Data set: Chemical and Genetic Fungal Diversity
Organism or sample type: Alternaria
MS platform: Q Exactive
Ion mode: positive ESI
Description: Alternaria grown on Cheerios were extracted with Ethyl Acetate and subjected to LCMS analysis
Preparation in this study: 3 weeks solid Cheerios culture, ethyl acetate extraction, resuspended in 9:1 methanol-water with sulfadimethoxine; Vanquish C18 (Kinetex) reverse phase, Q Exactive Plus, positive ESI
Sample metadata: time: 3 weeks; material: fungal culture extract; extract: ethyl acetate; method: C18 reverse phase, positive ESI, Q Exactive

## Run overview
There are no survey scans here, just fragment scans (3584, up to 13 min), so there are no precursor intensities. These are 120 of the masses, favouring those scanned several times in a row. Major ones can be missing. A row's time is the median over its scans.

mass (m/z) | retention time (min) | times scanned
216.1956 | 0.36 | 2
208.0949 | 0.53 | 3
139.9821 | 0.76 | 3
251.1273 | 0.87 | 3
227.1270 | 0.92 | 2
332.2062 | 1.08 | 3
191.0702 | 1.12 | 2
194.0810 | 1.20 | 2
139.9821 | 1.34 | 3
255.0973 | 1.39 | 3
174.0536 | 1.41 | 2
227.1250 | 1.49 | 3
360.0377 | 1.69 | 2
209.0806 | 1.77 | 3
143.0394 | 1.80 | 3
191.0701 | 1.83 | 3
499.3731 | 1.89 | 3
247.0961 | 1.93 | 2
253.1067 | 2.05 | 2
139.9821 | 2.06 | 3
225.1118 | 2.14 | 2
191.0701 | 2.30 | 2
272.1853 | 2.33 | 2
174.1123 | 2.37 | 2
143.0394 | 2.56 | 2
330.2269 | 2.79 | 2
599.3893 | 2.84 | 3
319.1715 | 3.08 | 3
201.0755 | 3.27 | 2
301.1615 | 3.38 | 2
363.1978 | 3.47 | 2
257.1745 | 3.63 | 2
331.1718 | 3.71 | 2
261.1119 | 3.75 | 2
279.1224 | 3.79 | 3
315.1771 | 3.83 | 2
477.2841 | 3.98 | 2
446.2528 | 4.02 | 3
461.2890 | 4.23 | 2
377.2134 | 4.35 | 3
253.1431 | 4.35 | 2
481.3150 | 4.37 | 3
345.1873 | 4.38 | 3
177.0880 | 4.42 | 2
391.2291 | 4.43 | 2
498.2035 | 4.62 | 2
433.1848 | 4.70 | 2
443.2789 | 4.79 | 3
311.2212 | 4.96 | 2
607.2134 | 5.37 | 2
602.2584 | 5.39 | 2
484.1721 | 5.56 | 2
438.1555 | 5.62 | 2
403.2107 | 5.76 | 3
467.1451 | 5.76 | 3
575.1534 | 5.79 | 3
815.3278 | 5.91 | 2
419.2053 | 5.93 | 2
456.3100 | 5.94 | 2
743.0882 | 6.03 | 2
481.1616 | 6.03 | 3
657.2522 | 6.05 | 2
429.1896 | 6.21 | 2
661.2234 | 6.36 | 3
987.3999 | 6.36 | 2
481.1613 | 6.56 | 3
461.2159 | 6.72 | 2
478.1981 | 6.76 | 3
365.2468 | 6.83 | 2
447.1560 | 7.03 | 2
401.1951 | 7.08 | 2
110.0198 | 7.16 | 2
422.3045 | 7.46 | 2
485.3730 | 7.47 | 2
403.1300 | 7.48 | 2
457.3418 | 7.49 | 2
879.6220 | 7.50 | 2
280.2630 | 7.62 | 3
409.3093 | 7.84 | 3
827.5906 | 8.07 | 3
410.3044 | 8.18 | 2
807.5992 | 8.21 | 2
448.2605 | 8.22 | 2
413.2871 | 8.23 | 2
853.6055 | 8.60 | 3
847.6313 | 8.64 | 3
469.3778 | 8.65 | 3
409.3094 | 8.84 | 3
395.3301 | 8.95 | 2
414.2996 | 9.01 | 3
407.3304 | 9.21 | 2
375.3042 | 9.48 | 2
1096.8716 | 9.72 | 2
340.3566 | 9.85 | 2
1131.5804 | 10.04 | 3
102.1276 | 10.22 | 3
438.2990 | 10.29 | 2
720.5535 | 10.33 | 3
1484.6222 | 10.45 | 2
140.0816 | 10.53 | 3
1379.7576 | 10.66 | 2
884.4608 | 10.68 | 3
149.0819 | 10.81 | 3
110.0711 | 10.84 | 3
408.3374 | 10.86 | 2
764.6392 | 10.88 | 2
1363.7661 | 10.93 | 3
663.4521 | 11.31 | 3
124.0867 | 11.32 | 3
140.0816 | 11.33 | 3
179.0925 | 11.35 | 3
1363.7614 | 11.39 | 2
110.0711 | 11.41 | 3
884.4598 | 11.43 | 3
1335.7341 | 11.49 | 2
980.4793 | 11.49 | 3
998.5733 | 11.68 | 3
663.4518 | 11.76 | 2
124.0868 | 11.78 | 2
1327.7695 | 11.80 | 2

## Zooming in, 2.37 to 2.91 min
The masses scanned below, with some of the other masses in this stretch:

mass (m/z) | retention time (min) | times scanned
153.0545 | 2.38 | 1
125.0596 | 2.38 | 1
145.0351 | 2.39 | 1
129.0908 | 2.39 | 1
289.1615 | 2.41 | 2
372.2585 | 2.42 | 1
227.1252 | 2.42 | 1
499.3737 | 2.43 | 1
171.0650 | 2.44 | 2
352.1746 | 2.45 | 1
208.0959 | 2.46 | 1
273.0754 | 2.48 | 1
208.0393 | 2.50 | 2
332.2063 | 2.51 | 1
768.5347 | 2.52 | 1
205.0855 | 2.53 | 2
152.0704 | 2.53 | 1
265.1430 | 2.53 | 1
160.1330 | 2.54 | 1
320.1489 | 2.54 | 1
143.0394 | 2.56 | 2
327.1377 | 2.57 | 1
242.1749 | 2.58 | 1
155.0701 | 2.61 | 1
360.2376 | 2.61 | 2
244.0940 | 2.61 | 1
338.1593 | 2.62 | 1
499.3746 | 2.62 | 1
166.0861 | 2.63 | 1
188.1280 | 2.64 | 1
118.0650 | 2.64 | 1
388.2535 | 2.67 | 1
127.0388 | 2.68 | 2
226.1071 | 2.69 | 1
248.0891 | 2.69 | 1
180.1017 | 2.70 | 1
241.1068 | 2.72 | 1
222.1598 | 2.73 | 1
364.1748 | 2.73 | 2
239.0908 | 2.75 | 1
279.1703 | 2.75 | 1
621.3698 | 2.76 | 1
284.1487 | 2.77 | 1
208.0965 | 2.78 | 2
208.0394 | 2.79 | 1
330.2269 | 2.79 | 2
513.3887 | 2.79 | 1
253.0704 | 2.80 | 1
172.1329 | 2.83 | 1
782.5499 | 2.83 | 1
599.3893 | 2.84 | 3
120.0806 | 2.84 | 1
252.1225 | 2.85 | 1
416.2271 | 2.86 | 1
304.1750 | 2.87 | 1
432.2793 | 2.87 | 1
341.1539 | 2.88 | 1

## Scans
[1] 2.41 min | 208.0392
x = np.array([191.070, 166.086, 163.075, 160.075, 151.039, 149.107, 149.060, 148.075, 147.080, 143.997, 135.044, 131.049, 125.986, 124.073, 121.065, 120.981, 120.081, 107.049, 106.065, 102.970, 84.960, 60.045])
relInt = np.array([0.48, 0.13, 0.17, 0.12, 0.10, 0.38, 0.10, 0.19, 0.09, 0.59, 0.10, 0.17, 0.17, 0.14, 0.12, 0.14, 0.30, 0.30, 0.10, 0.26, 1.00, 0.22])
Probably not a sample metabolite as such: calcium adduct ion, CaC7H10N3O2+. A better scan would help confirm this. (p = 0.79)

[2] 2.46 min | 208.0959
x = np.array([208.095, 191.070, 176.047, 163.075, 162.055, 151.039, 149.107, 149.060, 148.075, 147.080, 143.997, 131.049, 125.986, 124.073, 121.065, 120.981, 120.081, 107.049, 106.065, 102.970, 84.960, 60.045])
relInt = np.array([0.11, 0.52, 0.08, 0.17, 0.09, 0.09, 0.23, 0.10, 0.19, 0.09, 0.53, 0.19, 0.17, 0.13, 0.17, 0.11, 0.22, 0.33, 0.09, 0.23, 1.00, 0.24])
Tentative composition C11H14NO3+.

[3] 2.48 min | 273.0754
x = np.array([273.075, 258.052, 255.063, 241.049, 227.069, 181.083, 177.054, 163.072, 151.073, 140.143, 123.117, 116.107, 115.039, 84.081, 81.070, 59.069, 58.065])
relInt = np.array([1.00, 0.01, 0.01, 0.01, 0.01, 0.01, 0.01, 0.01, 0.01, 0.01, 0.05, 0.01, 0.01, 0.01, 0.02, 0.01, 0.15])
Tentative composition C15H13O5+.

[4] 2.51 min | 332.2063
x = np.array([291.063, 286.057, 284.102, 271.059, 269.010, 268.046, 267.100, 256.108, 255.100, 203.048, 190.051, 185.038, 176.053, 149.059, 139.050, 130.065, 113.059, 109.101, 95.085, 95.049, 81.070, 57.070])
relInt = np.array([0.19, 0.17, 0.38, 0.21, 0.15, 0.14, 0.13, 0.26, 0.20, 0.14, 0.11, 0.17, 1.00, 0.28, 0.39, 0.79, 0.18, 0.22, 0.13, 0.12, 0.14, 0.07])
Tentative composition C16H30NO6+. A better scan would help confirm this. Some main peaks are unassigned, so the spectrum may be mixed.

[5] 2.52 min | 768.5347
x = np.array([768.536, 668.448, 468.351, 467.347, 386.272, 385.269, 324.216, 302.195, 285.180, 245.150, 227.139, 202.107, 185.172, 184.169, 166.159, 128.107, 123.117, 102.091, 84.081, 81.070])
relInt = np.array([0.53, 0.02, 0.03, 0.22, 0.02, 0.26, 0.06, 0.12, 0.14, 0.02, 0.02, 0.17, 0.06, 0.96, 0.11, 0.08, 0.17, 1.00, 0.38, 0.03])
Small ions: 166.159 C11H20N+, 128.107 C7H14NO+, 123.117 C9H15+, 102.091 C5H12NO+, 84.081 C5H10N+. Commonly read as 84.081 (lysine or pipecolate immonium), though other structures fit.

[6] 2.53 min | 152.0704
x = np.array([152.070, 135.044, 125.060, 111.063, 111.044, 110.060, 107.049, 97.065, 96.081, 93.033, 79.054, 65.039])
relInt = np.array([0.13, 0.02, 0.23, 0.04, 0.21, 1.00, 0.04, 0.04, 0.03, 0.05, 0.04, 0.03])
Ion C8H10NO2+, likely [M+H]+ of C8H9NO2; structure open. (p = 0.73).
Candidates for C8H9NO2 [M+H]+, with the chance of each:
  Acetaminophen, CC(=O)Nc1ccc(O)cc1 (0.32)
  2-Acetamidophenol, CC(=O)Nc1ccccc1O (0.14)
  3-Acetamidophenol, CC(=O)Nc1cccc(O)c1 (0.08)
  other (0.46)
Annotated peaks:
  93.033 = C6H5O+ (loss of C2H5NO)
  97.065 = C6H9O+ (loss of C2HNO)
  110.060 = C6H8NO+ (loss of C2H2O)
  111.044 = C6H7O2+ (loss of C2H3N)
  125.060 = C7H9O2+ (loss of HCN)
  152.070 = C8H10NO2+ precursor

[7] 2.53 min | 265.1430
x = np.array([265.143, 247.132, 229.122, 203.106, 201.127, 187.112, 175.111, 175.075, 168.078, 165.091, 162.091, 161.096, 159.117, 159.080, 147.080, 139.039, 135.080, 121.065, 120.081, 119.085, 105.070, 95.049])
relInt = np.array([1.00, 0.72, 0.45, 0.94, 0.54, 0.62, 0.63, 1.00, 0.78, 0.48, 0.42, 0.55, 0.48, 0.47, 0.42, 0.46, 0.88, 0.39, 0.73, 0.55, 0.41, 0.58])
Level 4: C15H21O4+.
Annotated peaks:
  95.049 = C6H7O+ (loss of C9H14O3)
  105.070 = C8H9+ (loss of C7H12O4)
  119.085 = C9H11+ (loss of C6H10O4)
  121.065 = C8H9O+ (loss of C7H12O3)
  135.080 = C9H11O+ (loss of C6H10O3)
  139.039 = C7H7O3+ (loss of C8H14O)
  147.080 = C10H11O+ (loss of C5H10O3)
  159.080 = C11H11O+ (loss of C4H10O3)
  159.117 = C12H15+ (loss of C3H6O4)
  161.096 = C11H13O+ (loss of C4H8O3)
  165.091 = C10H13O2+ (loss of C5H8O2)
  168.078 = C9H12O3+•
  175.075 = C11H11O2+ (loss of C4H10O2)
  175.111 = C12H15O+ (loss of C3H6O3)
  187.112 = C13H15O+ (loss of C2H6O3)
  201.127 = C14H17O+ (loss of CH2O2 + H2O)
  203.106 = C13H15O2+ (loss of C2H6O2)
  229.122 = C15H17O2+ (loss of 2 H2O)
  247.132 = C15H19O3+ (loss of H2O)
  265.143 = C15H21O4+ precursor

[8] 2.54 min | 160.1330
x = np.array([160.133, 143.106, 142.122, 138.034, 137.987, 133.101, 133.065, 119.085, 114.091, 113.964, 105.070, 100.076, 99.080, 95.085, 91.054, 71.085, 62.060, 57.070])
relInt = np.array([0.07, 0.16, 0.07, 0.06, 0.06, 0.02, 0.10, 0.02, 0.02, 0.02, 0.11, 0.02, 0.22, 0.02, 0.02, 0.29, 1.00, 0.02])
Composition C8H18NO2+; not identified further. (p = 1.00).
Annotated peaks:
  62.060 = C2H8NO+ (loss of C6H10O)
  71.085 = C5H11+ (loss of C3H7NO2)
  99.080 = C6H11O+ (loss of C2H7NO)
  142.122 = C8H16NO+ (loss of H2O)
  143.106 = C8H15O2+ (loss of NH3)
  160.133 = C8H18NO2+ precursor

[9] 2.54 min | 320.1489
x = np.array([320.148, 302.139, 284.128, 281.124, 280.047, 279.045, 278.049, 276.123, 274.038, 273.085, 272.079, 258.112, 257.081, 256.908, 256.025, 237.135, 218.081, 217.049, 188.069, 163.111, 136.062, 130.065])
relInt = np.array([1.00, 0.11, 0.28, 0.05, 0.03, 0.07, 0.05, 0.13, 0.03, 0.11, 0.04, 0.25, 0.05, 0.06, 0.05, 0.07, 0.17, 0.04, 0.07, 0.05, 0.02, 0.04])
Tentative composition C17H22NO5+. (p = 0.84).
Annotated peaks:
  130.065 = C9H8N+ (loss of C8H14O5)
  163.111 = C11H15O+ (loss of C6H7NO4)
  217.049 = C12H9O4+ (loss of C5H13NO)
  218.081 = C12H12NO3+ (loss of C5H10O2)
  237.135 = C13H19NO3+•
  257.081 = C15H13O4+
  258.112 = C15H16NO3+ (loss of C2H6O2)
  276.123 = C15H18NO4+ (loss of C2H4O)
  281.124 = C14H19NO5+•
  284.128 = C17H18NO3+ (loss of 2 H2O)
  302.139 = C17H20NO4+ (loss of H2O)
  320.148 = C17H22NO5+ precursor

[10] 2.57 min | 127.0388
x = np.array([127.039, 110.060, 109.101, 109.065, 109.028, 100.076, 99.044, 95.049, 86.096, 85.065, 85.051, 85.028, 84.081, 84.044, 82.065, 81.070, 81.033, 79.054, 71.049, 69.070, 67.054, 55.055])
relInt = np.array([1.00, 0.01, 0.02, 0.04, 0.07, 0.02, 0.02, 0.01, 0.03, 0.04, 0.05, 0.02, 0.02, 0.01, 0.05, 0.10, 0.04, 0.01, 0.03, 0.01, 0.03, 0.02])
Losses from the precursor: H2O to 109.028, CO to 99.044, C2H2O to 85.028, CH2O2 to 81.033. Small ions: 109.028 C6H5O2+, 99.044 C5H7O2+, 95.049 C6H7O+, 85.028 C4H5O2+, 81.033 C5H5O+, 79.054 C6H7+, 71.049 C4H7O+, 67.054 C5H7+, 55.055 C4H7+.

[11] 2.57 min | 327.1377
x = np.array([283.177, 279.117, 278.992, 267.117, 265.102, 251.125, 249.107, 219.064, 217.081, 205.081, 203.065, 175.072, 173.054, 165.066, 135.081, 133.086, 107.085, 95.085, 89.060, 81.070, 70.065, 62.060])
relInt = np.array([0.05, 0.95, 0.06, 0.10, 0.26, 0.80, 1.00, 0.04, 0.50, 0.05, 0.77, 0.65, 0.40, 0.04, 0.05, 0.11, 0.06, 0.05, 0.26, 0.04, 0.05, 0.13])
Tentative composition C10H20N6NaO5+. (p = 0.59).
Annotated peaks:
  62.060 = C2H8NO+
  70.065 = C4H8N+
  81.070 = C6H9+
  89.060 = C4H9O2+
  133.086 = C6H13O3+ (loss of C4H7N6NaO2)
  165.066 = C8H9N2O2+
  203.065 = C5H9N5O4+•
  249.107 = C8H14N6NaO2+ (loss of C2H6O3)
  251.125 = C10H15N6O2+
  265.102 = C8H14N6NaO3+ (loss of C2H6O2)
  267.117 = C8H16N6NaO3+ (loss of C2H4O2)
  279.117 = C9H16N6NaO3+ (loss of CH4O2)

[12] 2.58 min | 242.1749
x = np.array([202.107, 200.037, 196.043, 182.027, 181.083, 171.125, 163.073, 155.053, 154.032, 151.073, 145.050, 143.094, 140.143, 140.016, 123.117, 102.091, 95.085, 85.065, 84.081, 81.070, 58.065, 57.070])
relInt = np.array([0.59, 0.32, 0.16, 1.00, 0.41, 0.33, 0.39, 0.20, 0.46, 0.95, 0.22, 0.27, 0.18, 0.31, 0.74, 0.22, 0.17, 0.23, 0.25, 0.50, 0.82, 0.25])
Tentative composition C13H24NO3+. Some main peaks are unassigned, so the spectrum may be mixed.

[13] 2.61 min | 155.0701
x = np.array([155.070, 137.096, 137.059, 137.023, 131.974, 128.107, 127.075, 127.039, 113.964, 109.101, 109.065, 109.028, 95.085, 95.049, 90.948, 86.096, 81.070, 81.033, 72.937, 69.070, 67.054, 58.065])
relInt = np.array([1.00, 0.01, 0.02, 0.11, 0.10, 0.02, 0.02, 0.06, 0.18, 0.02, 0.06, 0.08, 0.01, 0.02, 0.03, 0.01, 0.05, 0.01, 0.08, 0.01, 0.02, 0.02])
Tentative composition C8H11O3+.

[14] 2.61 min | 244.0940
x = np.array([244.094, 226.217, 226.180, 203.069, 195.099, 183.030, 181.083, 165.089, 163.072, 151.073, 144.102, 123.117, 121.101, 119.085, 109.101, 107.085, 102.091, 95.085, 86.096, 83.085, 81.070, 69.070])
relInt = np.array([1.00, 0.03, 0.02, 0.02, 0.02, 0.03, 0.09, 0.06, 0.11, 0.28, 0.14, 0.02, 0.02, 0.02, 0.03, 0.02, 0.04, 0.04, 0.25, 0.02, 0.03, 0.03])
Ion C12H15NNaO3+, likely [M+Na]+ of C12H15NO3; structure open. (p = 0.83).
Annotated peaks:
  69.070 = C5H9+ (loss of C7H6NNaO3)
  81.070 = C6H9+ (loss of C6H6NNaO3)
  83.085 = C6H11+ (loss of C6H4NNaO3)
  86.096 = C5H12N+ (loss of C7H3NaO3)
  95.085 = C7H11+ (loss of C5H4NNaO3)
  102.091 = C5H12NO+ (loss of C7H3NaO2)
  107.085 = C8H11+ (loss of C4H4NNaO3)
  109.101 = C8H13+ (loss of C4H2NNaO3)
  119.085 = C9H11+ (loss of C3H4NNaO3)
  121.101 = C9H13+ (loss of C3H2NNaO3)
  123.117 = C9H15+ (loss of C3NNaO3)
  151.073 = C7H12NaO2+ (loss of C5H3NO)
  163.072 = C8H12NaO2+ (loss of C4H3NO)
  203.069 = C12H11O3+
  244.094 = C12H15NNaO3+ precursor

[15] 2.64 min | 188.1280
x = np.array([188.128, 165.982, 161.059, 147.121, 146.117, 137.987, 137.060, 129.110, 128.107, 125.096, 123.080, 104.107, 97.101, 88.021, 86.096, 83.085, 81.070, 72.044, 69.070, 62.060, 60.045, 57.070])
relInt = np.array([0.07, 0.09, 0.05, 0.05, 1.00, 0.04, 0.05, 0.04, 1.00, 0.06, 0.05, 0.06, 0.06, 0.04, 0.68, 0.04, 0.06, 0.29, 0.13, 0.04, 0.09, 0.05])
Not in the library, but it fragments like N-(5-acetamidopentyl)acetamide (CC(=O)NCCCCCNC(C)=O) offset by +0.9840 = +O -HN. Formula C9H17NO3, [M+H]+. The formula is firmer than the structure.
Annotated peaks:
  60.045 = C2H6NO+ (loss of C7H12O2)
  69.070 = C5H9+ (loss of C4H9NO3)
  72.044 = C3H6NO+ (loss of C6H12O2)
  86.096 = C5H12N+ (loss of C4H6O3)
  104.107 = C5H14NO+ (loss of C4H4O2)
  128.107 = C7H14NO+ (loss of C2H4O2)
  146.117 = C7H16NO2+ (loss of C2H2O)
  188.128 = C9H18NO3+ precursor

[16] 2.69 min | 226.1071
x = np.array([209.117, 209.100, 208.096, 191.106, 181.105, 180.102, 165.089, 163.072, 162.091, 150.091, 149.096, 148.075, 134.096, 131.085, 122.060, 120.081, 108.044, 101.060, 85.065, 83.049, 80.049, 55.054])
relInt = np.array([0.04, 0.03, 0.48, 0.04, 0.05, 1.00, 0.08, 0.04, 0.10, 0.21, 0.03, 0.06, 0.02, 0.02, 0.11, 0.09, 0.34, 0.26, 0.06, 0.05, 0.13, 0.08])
Ion C11H16NO4+, likely [M+H]+ of C11H15NO4; structure open. (p = 1.00).
Candidates for C11H15NO4 [M+H]+, with the chance of each:
  5-[2-formyl-5-(hydroxymethyl)pyrrol-1-yl]pentanoic acid, O=Cc1ccc(CO)n1CCCCC(=O)O (in silico) (0.11)
  other (0.89)
Annotated peaks:
  55.054 = C4H7+ (loss of C7H9NO4)
  80.049 = C5H6N+ (loss of C6H10O4)
  83.049 = C5H7O+ (loss of C6H9NO3)
  85.065 = C5H9O+ (loss of C6H7NO3)
  101.060 = C5H9O2+ (loss of C6H7NO2)
  108.044 = C6H6NO+ (loss of C5H10O3)
  120.081 = C8H10N+ (loss of C3H6O4)
  122.060 = C7H8NO+ (loss of C4H8O3)
  148.075 = C9H10NO+ (loss of C2H6O3)
  150.091 = C9H12NO+ (loss of C2H4O3)
  162.091 = C10H12NO+ (loss of CH2O2 + H2O)
  180.102 = C10H14NO2+ (loss of CH2O2)
  208.096 = C11H14NO3+ (loss of H2O)

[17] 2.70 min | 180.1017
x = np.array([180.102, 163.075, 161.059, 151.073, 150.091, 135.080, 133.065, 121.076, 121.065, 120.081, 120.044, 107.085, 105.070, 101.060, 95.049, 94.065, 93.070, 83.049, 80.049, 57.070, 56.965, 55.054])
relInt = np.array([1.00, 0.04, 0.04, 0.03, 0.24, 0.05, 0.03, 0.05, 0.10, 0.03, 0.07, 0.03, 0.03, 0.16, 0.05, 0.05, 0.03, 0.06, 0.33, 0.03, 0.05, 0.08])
Composition C10H14NO2+; not identified further. (p = 0.99).
Annotated peaks:
  55.054 = C4H7+ (loss of C6H7NO2)
  57.070 = C4H9+ (loss of C6H5NO2)
  80.049 = C5H6N+ (loss of C5H8O2)
  83.049 = C5H7O+ (loss of C5H7NO)
  93.070 = C7H9+ (loss of C3H5NO2)
  94.065 = C6H8N+ (loss of C4H6O2)
  95.049 = C6H7O+ (loss of C4H7NO)
  101.060 = C5H9O2+ (loss of C5H5N)
  105.070 = C8H9+ (loss of C2H5NO2)
  107.085 = C8H11+ (loss of C2H3NO2)
  120.044 = C7H6NO+ (loss of C3H8O)
  120.081 = C8H10N+ (loss of C2H4O2)
  121.065 = C8H9O+ (loss of C2H5NO)
  133.065 = C9H9O+ (loss of CH5NO)
  135.080 = C9H11O+ (loss of CH3NO)
  150.091 = C9H12NO+ (loss of CH2O)
  163.075 = C10H11O2+ (loss of NH3)
  180.102 = C10H14NO2+ precursor

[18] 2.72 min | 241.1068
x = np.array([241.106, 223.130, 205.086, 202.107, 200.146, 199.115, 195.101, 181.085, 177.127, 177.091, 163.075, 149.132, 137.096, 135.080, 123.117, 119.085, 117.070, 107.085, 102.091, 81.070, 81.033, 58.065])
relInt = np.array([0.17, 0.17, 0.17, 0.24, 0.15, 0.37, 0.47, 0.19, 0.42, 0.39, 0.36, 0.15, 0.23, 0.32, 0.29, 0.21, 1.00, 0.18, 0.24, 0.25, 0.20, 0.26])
Ion C12H17O5+, likely [M+H]+ of C12H16O5; structure open. (p = 0.93).
Candidates for C12H16O5 [M+H]+, with the chance of each:
  2-carboxyethyl-5-furanpentanoic acid, O=C(O)CCCCc1ccc(CCC(=O)O)o1 (0.18)
  3-methyl-5-carboxypropyl-2-furanpropanoic acid, Cc1cc(CCCC(=O)O)oc1CCC(=O)O (0.04)
  other (0.78)
Annotated peaks:
  81.033 = C5H5O+ (loss of C7H12O4)
  81.070 = C6H9+ (loss of C6H8O5)
  107.085 = C8H11+ (loss of C4H6O5)
  117.070 = C9H9+ (loss of C3H8O5)
  119.085 = C9H11+ (loss of C3H6O5)
  123.117 = C9H15+ (loss of C3H2O5)
  135.080 = C9H11O+ (loss of C3H6O4)
  137.096 = C9H13O+ (loss of C3H4O4)
  163.075 = C10H11O2+ (loss of C2H6O3)
  177.091 = C11H13O2+ (loss of CH2O2 + H2O)
  181.085 = C10H13O3+ (loss of C2H4O2)
  195.101 = C11H15O3+ (loss of CH2O2)
  205.086 = C12H13O3+ (loss of 2 H2O)
  241.106 = C12H17O5+ precursor

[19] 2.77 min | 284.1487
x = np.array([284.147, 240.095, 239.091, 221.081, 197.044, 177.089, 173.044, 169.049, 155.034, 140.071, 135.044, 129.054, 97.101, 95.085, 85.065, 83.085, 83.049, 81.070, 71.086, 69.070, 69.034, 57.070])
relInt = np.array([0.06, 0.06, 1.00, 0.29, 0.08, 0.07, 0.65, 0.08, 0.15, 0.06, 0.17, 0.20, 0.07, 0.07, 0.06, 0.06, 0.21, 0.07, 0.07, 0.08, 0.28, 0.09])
Ion C14H22NO5+, likely [M+NH4]+ of C14H18O5; structure open. (p = 0.95).
Annotated peaks:
  57.070 = C4H9+
  69.034 = C4H5O+
  69.070 = C5H9+
  71.086 = C5H11+
  81.070 = C6H9+
  83.049 = C5H7O+
  83.085 = C6H11+
  85.065 = C5H9O+ (loss of C9H13NO4)
  95.085 = C7H11+ (loss of C7H11NO5)
  97.101 = C7H13+ (loss of C7H9NO5)
  129.054 = C6H9O3+ (loss of C8H13NO2)
  135.044 = C8H7O2+ (loss of C6H15NO3)
  155.034 = C7H7O4+ (loss of C7H15NO)
  169.049 = C8H9O4+ (loss of C6H13NO)
  173.044 = C7H9O5+ (loss of C7H13N)
  197.044 = C9H9O5+ (loss of C5H13N)
  221.081 = C12H13O4+
  239.091 = C12H15O5+ (loss of C2H7N)
  284.147 = C14H22NO5+ precursor

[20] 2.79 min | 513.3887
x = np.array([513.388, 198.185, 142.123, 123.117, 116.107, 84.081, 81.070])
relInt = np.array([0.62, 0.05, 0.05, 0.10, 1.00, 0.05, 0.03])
Composition C28H53N2O6+; not identified further. (p = 0.99).
Annotated peaks:
  84.081 = C5H10N+
  116.107 = C6H14NO+
  123.117 = C9H15+
  142.123 = C8H16NO+
  198.185 = C12H24NO+
  513.388 = C28H53N2O6+ precursor

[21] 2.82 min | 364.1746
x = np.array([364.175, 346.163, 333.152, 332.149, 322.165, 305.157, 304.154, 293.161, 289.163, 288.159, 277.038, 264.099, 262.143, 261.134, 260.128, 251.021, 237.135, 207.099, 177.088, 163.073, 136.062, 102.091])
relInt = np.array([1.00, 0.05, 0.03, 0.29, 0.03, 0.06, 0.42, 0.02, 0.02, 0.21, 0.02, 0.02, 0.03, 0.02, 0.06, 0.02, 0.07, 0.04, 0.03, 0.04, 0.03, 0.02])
Composition C19H26NO6+; not identified further. (p = 0.96).
Annotated peaks:
  102.091 = C5H12NO+
  237.135 = C13H19NO3+•
  260.128 = C15H18NO3+ (loss of C4H8O3)
  262.143 = C15H20NO3+ (loss of C4H6O3)
  288.159 = C17H22NO3+ (loss of C2H4O3)
  304.154 = C17H22NO4+ (loss of C2H4O2)
  322.165 = C17H24NO5+ (loss of C2H2O)
  332.149 = C18H22NO5+ (loss of CH4O)
  346.163 = C19H24NO5+ (loss of H2O)
  364.175 = C19H26NO6+ precursor

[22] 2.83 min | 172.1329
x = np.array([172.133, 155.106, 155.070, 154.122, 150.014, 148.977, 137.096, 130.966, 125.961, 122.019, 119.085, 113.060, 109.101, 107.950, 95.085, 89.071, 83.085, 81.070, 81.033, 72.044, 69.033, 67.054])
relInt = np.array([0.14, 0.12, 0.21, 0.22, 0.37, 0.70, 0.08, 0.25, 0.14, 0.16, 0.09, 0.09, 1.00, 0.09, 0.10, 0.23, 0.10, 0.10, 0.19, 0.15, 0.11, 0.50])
Composition C9H18NO2+; not identified further. (p = 1.00).
Annotated peaks:
  67.054 = C5H7+ (loss of C4H11NO2)
  69.033 = C4H5O+ (loss of C5H13NO)
  81.033 = C5H5O+
  81.070 = C6H9+ (loss of C3H9NO2)
  83.085 = C6H11+ (loss of C3H7NO2)
  95.085 = C7H11+ (loss of C2H7NO2)
  109.101 = C8H13+ (loss of CH5NO2)
  113.060 = C6H9O2+ (loss of C3H9N)
  119.085 = C9H11+ (loss of 2 H2O + NH3)
  137.096 = C9H13O+ (loss of H2O + NH3)
  154.122 = C9H16NO+ (loss of H2O)
  155.106 = C9H15O2+ (loss of NH3)
  172.133 = C9H18NO2+ precursor

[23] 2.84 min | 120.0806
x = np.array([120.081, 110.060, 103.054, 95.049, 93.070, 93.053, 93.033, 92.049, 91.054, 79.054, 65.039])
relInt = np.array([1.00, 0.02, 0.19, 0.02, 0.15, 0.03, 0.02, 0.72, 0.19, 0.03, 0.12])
Composition C8H10N+; not identified further. May be an in-source fragment. (p = 1.00).
Annotated peaks:
  65.039 = C5H5+ (loss of C3H5N)
  79.054 = C6H7+ (loss of C2H3N)
  91.054 = C7H7+ (loss of CH3N)
  92.049 = C6H6N+ (loss of C2H4)
  93.070 = C7H9+ (loss of HCN)
  103.054 = C8H7+ (loss of NH3)
  120.081 = C8H10N+ precursor

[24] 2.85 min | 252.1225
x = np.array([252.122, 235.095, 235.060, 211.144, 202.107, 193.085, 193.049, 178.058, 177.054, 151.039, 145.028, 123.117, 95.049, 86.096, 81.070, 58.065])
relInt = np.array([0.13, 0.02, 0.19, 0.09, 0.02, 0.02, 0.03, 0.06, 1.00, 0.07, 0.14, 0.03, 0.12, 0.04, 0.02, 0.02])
Composition C13H18NO4+; not identified further. (p = 0.97). Likely class: Cinnamic acids and derivatives.
Annotated peaks:
  86.096 = C5H12N+ (loss of C8H6O4)
  95.049 = C6H7O+ (loss of C7H11NO3)
  151.039 = C8H7O3+ (loss of C5H11NO)
  177.054 = C10H9O3+ (loss of C3H9NO)
  252.122 = C13H18NO4+ precursor

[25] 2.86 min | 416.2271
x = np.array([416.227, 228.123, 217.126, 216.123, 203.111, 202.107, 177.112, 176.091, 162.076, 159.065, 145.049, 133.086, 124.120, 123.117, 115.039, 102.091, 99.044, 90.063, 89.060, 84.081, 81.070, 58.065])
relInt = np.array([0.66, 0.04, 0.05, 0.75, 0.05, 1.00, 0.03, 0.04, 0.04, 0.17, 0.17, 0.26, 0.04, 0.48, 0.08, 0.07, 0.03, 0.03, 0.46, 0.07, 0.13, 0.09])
Ion C20H34NO8+, likely [M+H]+ of C20H33NO8; structure open. (p = 0.96).
Annotated peaks:
  58.065 = C3H8N+
  81.070 = C6H9+
  84.081 = C5H10N+
  89.060 = C4H9O2+
  102.091 = C5H12NO+
  115.039 = C5H7O3+
  123.117 = C9H15+
  133.086 = C6H13O3+
  145.049 = C6H9O4+
  159.065 = C7H11O4+
  162.076 = C6H12NO4+
  176.091 = C7H14NO4+
  202.107 = C9H16NO4+
  216.123 = C10H18NO4+
  228.123 = C11H18NO4+ (loss of C9H16O4)
  416.227 = C20H34NO8+ precursor

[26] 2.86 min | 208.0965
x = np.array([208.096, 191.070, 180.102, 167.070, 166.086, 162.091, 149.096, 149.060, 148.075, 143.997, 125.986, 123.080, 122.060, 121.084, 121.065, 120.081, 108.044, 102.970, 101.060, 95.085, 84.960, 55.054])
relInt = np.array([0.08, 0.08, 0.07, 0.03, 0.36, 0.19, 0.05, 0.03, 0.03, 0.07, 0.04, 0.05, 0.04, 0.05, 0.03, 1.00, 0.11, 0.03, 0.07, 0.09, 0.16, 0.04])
Level 3: C11H13NO3 | [M+H]+ | N-acetylphenylalanine or isomer | c1(CC(N=C(C)O)C(=O)O)ccccc1. (Carboxylic acids and derivatives).
Annotated peaks:
  120.081 = C8H10N+ (loss of C3H4O3)
  149.060 = C9H9O2+ (loss of C2H5NO)
  162.091 = C10H12NO+ (loss of CH2O2)
  166.086 = C9H12NO2+ (loss of C2H2O)
  208.096 = C11H14NO3+ precursor

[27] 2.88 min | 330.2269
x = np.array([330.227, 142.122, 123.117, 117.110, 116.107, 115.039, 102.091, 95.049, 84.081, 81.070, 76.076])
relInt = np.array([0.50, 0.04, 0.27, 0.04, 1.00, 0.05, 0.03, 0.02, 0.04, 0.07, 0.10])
Ion C17H32NO5+, likely [M+H]+ of C17H31NO5; structure open. (p = 0.97). Likely class: Fatty Acyls.
Candidates for C17H31NO5 [M+H]+, with the chance of each:
  COCCN1C(C)(C)CC(OC(=O)CCCC(=O)O)CC1(C)C (in silico) (0.09)
  COCCN1C(C)(C)CC(OC(=O)CCC(=O)OC)CC1(C)C (in silico) (0.06)
  other (0.85)
Annotated peaks:
  76.076 = C3H10NO+
  81.070 = C6H9+
  84.081 = C5H10N+
  115.039 = C5H7O3+
  116.107 = C6H14NO+
  123.117 = C9H15+
  142.122 = C8H16NO+ (loss of C9H16O4)
  330.227 = C17H32NO5+ precursor

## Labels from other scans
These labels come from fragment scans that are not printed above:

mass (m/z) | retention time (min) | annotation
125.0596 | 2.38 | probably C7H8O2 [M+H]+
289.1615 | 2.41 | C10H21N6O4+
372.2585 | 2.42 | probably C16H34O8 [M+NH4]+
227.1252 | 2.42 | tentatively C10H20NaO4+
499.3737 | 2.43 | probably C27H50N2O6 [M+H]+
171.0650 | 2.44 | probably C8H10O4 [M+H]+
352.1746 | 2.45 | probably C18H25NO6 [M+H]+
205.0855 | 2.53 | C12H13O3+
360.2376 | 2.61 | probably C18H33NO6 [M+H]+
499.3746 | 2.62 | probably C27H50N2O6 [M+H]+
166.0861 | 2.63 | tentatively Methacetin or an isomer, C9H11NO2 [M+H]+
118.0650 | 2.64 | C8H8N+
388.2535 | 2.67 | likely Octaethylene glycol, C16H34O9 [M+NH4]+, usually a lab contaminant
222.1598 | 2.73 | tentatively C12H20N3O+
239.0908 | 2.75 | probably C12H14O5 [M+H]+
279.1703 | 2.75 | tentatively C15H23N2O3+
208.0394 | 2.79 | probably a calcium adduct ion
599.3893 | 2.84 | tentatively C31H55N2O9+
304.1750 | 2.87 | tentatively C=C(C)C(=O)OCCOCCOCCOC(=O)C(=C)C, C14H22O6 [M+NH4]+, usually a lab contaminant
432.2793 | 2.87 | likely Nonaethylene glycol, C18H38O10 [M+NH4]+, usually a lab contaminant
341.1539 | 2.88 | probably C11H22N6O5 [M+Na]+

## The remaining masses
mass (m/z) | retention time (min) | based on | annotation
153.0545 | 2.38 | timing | probably [M+H-H2O]+ of the molecule that gives 171.0650 (C8H10O4)
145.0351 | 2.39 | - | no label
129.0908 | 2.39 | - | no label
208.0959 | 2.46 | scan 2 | tentatively C11H14NO3+
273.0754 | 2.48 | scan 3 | tentatively C15H13O5+
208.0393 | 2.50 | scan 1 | probably a calcium adduct ion
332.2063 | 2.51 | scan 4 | tentatively C16H30NO6+ (the spectrum may be mixed)
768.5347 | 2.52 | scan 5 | no label
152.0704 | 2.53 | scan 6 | probably C8H9NO2 [M+H]+
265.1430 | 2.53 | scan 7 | C15H21O4+
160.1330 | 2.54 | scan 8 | C8H18NO2+
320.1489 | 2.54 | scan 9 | tentatively C17H22NO5+
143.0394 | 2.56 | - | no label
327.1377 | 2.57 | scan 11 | tentatively C10H20N6NaO5+
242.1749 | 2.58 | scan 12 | tentatively C13H24NO3+ (the spectrum may be mixed)
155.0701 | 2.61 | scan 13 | tentatively C8H11O3+
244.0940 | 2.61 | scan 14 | probably C12H15NO3 [M+Na]+
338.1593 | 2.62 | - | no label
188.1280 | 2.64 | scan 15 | probably C9H17NO3 [M+H]+
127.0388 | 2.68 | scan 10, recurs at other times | no label (perhaps background, or a peak's tail)
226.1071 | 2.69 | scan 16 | probably C11H15NO4 [M+H]+
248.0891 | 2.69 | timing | probably [M+Na]+ of the molecule that gives 226.1071 (C11H15NO4)
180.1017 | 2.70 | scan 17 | C10H14NO2+
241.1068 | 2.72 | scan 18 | probably C12H16O5 [M+H]+
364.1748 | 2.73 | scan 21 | C19H26NO6+
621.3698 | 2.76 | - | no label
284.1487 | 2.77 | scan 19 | probably C14H18O5 [M+NH4]+
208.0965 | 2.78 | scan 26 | tentatively N-acetylphenylalanine or an isomer, C11H13NO3 [M+H]+
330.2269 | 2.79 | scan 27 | probably C17H31NO5 [M+H]+
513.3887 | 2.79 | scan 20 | C28H53N2O6+
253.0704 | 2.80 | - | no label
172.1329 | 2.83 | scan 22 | C9H18NO2+
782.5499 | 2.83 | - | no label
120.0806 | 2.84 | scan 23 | C8H10N+
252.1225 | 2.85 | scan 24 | C13H18NO4+
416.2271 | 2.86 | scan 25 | probably C20H33NO8 [M+H]+

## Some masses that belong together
- At 2.44 min, 2 masses probably come from one molecule, C8H10O4: 171.0650 [M+H]+ and 153.0545 [M+H-H2O]+.
- At 2.69 min, 2 masses probably come from one molecule, C11H15NO4: 226.1071 [M+H]+ and 248.0891 [M+Na]+.